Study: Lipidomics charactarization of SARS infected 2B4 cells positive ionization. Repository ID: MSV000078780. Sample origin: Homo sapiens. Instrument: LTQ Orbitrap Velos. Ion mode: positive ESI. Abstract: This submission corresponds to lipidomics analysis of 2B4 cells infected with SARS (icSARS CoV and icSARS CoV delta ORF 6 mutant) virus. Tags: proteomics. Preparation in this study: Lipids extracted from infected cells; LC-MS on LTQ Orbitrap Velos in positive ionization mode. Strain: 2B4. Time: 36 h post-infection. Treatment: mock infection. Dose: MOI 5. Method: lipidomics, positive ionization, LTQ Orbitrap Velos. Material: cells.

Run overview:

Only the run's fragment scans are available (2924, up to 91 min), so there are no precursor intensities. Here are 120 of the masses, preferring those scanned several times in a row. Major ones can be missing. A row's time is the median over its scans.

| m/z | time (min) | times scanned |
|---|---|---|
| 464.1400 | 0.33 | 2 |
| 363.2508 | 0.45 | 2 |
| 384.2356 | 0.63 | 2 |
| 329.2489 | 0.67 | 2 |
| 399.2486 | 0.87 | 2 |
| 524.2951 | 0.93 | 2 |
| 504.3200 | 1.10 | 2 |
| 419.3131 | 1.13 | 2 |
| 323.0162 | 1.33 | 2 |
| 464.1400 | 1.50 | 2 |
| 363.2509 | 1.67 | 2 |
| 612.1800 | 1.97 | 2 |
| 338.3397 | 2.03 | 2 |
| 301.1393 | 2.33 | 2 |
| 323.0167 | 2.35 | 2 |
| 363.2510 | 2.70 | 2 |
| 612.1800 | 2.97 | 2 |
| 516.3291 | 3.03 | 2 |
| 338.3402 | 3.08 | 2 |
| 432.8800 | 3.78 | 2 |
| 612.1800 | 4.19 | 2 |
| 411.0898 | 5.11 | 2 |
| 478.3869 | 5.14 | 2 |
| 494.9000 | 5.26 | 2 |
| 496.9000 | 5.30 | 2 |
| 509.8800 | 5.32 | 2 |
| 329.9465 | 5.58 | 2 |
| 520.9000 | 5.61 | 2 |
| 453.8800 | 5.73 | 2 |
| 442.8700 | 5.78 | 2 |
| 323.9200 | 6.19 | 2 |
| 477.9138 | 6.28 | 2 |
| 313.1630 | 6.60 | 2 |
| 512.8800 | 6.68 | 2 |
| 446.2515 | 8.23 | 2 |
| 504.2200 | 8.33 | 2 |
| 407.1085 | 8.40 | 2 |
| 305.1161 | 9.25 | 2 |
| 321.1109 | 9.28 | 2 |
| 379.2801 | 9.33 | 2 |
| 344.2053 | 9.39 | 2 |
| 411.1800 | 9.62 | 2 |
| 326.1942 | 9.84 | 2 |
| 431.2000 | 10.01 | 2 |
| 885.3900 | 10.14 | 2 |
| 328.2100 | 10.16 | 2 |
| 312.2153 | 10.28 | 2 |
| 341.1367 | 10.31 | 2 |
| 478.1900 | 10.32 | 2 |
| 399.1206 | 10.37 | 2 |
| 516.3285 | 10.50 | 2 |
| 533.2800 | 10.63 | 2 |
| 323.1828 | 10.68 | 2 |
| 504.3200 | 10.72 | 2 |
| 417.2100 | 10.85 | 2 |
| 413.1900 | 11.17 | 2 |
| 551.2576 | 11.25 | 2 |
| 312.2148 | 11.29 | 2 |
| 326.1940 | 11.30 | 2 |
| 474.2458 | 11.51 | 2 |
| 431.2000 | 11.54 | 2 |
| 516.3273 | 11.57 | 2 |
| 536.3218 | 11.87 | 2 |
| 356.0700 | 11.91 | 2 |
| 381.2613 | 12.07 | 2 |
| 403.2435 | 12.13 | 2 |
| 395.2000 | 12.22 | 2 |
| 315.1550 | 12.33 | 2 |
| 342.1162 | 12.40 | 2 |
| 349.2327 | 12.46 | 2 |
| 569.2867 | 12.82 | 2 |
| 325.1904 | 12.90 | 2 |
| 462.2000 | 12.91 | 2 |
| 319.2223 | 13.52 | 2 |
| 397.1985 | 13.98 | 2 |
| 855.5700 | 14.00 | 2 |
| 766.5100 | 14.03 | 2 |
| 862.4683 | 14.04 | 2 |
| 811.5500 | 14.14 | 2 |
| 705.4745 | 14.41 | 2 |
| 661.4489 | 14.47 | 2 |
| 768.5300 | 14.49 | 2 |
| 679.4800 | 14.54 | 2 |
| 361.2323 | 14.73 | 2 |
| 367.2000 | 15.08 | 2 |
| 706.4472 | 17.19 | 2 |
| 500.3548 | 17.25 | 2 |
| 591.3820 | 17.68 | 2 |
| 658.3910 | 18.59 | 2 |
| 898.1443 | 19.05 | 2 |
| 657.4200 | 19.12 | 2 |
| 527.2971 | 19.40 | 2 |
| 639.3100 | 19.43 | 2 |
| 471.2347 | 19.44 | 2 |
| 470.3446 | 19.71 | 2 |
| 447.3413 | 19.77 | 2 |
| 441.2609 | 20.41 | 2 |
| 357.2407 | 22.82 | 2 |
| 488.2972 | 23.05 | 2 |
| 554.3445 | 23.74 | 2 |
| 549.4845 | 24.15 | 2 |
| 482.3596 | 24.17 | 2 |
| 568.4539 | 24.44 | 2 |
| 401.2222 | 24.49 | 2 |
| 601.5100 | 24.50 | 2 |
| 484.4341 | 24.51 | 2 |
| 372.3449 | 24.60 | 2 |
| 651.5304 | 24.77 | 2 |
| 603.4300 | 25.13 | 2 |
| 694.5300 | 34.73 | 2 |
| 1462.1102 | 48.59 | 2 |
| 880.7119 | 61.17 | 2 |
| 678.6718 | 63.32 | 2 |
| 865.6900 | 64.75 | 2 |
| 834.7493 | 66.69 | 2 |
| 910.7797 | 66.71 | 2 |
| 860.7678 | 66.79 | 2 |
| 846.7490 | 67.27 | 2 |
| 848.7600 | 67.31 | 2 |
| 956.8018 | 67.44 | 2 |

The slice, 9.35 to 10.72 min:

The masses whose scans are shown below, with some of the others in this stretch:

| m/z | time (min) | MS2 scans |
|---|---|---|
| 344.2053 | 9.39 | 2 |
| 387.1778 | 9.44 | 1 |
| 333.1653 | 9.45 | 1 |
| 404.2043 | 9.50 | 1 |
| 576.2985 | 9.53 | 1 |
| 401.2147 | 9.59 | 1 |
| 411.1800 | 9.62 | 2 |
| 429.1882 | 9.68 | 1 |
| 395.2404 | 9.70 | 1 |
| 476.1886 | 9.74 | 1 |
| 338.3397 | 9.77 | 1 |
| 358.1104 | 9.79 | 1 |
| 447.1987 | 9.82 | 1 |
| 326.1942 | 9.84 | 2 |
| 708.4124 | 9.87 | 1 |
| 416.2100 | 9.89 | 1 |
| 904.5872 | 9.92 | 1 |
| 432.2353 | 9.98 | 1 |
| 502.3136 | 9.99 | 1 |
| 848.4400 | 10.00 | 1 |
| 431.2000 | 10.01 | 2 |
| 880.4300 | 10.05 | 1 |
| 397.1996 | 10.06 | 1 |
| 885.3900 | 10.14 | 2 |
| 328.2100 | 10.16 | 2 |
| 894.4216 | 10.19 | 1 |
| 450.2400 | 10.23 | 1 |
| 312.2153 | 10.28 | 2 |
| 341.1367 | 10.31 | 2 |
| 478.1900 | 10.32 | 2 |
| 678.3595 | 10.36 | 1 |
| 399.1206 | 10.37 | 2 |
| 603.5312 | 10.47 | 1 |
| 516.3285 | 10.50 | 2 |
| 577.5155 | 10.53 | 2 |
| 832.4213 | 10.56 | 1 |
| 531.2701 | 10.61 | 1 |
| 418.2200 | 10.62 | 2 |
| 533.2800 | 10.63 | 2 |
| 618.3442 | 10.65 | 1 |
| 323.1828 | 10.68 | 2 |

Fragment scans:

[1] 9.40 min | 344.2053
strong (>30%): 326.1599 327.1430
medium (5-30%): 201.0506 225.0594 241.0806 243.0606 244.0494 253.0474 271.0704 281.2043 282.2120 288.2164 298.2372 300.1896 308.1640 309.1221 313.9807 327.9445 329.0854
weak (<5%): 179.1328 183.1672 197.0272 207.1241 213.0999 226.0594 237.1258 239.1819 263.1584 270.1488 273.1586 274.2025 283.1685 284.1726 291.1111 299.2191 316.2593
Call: Ion formula probably C17H30NO6+. A better scan would help confirm this. Some main peaks are unassigned, so the spectrum may be mixed.

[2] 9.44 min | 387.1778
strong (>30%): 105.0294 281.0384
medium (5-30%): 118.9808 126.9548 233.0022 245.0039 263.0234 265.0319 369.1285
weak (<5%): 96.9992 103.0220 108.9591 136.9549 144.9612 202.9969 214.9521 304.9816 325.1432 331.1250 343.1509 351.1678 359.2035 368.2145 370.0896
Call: Ion formula probably C22H27O6+. Some main peaks are unassigned, so the spectrum may be mixed.

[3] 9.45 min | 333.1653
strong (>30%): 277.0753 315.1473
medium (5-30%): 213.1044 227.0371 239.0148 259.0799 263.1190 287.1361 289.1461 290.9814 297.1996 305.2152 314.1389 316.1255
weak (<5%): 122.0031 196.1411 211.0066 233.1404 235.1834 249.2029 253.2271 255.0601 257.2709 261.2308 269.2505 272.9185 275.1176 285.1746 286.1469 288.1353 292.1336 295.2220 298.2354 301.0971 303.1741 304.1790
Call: Ion formula probably C17H26NaO5+. A better scan would help confirm this. Some main peaks are unassigned, so the spectrum may be mixed.

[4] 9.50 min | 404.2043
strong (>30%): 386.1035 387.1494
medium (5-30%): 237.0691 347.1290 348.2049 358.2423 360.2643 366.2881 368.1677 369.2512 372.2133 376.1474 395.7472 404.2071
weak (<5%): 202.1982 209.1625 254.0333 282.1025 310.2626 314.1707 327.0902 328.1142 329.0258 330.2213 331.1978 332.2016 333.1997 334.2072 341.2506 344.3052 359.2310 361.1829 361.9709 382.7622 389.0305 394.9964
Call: Ion formula probably C22H30NO6+. A better scan would help confirm this. Some main peaks are unassigned, so the spectrum may be mixed.

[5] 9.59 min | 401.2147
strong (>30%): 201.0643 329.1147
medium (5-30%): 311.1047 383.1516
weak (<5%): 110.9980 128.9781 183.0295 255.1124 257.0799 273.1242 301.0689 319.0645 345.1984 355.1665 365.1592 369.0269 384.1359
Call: Composition C20H33O8+; not identified further. A better scan would help confirm this. Some main peaks are unassigned, so the spectrum may be mixed.

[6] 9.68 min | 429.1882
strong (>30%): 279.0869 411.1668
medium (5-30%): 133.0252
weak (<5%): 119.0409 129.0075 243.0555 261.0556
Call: Ion formula probably C24H29O7+. A better scan would help confirm this.

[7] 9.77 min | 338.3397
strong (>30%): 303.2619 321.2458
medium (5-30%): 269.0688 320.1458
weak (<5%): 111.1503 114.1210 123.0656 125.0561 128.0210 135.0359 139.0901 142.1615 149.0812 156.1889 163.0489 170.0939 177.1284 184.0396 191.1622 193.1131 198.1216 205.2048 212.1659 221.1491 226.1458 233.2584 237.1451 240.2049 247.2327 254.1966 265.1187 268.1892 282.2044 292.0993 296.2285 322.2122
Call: Composition C22H44NO+; not identified further. A better scan would help confirm this. Some main peaks are unassigned, so the spectrum may be mixed.

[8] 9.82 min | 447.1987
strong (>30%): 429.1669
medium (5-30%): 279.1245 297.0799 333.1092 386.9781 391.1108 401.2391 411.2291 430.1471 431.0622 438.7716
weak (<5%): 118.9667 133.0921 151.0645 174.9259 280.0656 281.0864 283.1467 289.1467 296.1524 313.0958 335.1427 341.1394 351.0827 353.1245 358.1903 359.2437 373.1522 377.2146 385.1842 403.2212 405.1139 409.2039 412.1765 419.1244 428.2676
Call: Composition C24H31O8+; not identified further. A better scan would help confirm this. Some main peaks are unassigned, so the spectrum may be mixed.

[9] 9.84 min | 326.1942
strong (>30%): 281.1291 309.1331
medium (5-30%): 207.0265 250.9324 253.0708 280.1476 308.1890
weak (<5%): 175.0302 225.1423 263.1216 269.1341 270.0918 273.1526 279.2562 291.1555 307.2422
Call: Composition C17H28NO5+; not identified further. A better scan would help confirm this. Some main peaks are unassigned, so the spectrum may be mixed.

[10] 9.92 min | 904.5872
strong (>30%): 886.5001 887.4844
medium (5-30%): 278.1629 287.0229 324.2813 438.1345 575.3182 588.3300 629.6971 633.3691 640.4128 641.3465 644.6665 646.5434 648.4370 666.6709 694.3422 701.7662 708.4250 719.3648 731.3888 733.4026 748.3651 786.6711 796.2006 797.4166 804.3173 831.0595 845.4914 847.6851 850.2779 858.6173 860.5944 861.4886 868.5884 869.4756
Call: Ion formula probably C47H87NO13P+. This ion alone may not settle the call. Some main peaks are unassigned, so the spectrum may be mixed.

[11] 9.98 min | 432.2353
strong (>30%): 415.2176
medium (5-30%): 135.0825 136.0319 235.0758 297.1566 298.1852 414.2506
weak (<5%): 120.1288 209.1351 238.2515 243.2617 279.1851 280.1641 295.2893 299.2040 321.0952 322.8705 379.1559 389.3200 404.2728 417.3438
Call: Ion formula probably C24H34NO6+. A better scan would help confirm this. Some main peaks are unassigned, so the spectrum may be mixed.

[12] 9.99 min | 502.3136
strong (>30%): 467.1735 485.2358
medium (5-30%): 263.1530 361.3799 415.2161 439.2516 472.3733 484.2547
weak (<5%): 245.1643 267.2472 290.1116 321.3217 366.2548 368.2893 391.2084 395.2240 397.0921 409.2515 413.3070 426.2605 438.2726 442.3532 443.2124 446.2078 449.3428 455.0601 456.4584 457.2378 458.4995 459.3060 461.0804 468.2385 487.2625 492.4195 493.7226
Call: Composition C29H44NO6+; not identified further. A better scan would help confirm this. Some main peaks are unassigned, so the spectrum may be mixed.

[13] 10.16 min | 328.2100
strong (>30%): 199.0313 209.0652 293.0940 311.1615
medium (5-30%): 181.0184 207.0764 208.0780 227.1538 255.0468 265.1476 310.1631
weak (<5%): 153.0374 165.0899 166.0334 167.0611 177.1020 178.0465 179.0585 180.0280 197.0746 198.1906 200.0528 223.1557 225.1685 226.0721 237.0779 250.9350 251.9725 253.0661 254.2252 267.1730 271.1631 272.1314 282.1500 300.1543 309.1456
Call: Ion formula probably C17H30NO5+. A better scan would help confirm this. Some main peaks are unassigned, so the spectrum may be mixed.

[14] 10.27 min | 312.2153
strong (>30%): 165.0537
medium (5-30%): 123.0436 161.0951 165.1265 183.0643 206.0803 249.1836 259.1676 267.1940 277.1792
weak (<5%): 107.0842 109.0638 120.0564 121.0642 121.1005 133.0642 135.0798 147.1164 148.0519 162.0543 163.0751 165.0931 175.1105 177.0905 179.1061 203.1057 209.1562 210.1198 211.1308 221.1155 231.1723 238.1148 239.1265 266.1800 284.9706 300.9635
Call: Likely formula C17H26O4 ([M+NH4]+, ion C17H30NO4+).
Annotated peaks: m/z 121.0642 C8H9O+ (C9H21NO3 lost) | m/z 121.1005 C9H13+ (C8H17NO4 lost) | m/z 123.0436 C7H7O2+ (C10H23NO2 lost) | m/z 135.0798 C9H11O+ (C8H19NO3 lost) | m/z 161.0951 C11H13O+ | m/z 165.0537 C9H9O3+ | m/z 165.1265 C11H17O+ (C6H13NO3 lost) | m/z 183.0643 C9H11O4+ (C8H19N lost) | m/z 249.1836 C16H25O2+ (CH5NO2 lost) | m/z 259.1676 C17H23O2+ (2 H2O + NH3 lost) | m/z 267.1940 C16H27O3+ (CH3NO lost) | m/z 277.1792 C17H25O3+ (H2O + NH3 lost)

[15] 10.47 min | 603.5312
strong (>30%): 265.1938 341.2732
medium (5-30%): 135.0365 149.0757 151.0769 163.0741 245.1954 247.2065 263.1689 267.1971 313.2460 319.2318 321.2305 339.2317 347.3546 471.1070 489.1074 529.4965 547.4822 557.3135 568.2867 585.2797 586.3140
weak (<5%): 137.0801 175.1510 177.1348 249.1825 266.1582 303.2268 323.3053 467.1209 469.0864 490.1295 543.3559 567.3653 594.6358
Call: Ion formula probably C39H71O4+.

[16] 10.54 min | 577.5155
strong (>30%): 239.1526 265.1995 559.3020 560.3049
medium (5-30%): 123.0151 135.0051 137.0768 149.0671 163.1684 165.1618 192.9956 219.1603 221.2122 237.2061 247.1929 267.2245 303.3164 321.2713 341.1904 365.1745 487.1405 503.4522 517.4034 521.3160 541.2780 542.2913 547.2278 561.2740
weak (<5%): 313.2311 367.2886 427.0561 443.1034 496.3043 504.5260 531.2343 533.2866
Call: Composition C37H69O4+; not identified further. A better scan would help confirm this.

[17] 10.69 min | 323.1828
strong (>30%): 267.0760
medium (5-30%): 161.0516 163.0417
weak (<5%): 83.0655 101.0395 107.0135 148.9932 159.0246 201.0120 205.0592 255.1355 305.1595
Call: Ion formula probably C18H27O5+. A better scan would help confirm this. Some main peaks are unassigned, so the spectrum may be mixed.

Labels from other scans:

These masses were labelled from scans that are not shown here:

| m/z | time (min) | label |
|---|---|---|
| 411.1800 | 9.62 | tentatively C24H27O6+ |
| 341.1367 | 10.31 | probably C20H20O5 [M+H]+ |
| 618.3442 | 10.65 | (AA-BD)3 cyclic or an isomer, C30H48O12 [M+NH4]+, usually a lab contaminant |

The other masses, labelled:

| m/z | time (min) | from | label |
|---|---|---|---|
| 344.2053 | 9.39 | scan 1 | tentatively C17H30NO6+ (the spectrum may be mixed) |
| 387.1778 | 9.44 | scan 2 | tentatively C22H27O6+ (the spectrum may be mixed) |
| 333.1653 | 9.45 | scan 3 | tentatively C17H26NaO5+ (the spectrum may be mixed) |
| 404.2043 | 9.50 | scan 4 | tentatively C22H30NO6+ (the spectrum may be mixed) |
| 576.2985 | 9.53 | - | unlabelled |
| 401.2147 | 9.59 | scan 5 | probably C20H33O8+ (the spectrum may be mixed) |
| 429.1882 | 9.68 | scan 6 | tentatively C24H29O7+ |
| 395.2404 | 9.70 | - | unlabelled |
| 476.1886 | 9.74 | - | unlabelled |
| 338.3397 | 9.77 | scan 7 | probably C22H44NO+ (the spectrum may be mixed) |
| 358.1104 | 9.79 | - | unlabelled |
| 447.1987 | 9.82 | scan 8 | probably C24H31O8+ (the spectrum may be mixed) |
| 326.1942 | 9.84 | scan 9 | probably C17H28NO5+ (the spectrum may be mixed) |
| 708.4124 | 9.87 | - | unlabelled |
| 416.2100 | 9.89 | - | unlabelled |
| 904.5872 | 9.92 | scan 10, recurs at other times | tentatively C47H87NO13P+ (the spectrum may be mixed) (perhaps background, or a peak's tail) |
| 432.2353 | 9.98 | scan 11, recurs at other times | tentatively C24H34NO6+ (the spectrum may be mixed) (perhaps background, or a peak's tail) |
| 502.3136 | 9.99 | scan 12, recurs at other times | probably C29H44NO6+ (the spectrum may be mixed) (perhaps background, or a peak's tail) |
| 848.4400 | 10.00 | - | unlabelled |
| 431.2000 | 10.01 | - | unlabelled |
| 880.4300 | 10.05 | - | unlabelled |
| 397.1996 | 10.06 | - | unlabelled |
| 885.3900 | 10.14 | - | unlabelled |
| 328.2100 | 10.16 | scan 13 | tentatively C17H30NO5+ (the spectrum may be mixed) |
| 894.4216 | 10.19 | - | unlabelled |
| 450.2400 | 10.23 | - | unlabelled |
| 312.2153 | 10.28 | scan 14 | probably C17H26O4 [M+NH4]+ |
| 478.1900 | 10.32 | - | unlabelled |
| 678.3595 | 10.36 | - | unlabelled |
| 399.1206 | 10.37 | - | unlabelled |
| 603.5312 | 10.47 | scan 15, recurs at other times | tentatively C39H71O4+ (perhaps background, or a peak's tail) |
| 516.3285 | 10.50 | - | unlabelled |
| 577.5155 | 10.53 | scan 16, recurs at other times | probably C37H69O4+ (perhaps background, or a peak's tail) |
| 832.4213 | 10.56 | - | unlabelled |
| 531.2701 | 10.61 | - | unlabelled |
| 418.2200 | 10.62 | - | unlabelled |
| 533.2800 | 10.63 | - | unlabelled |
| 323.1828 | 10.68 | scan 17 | tentatively C18H27O5+ (the spectrum may be mixed) |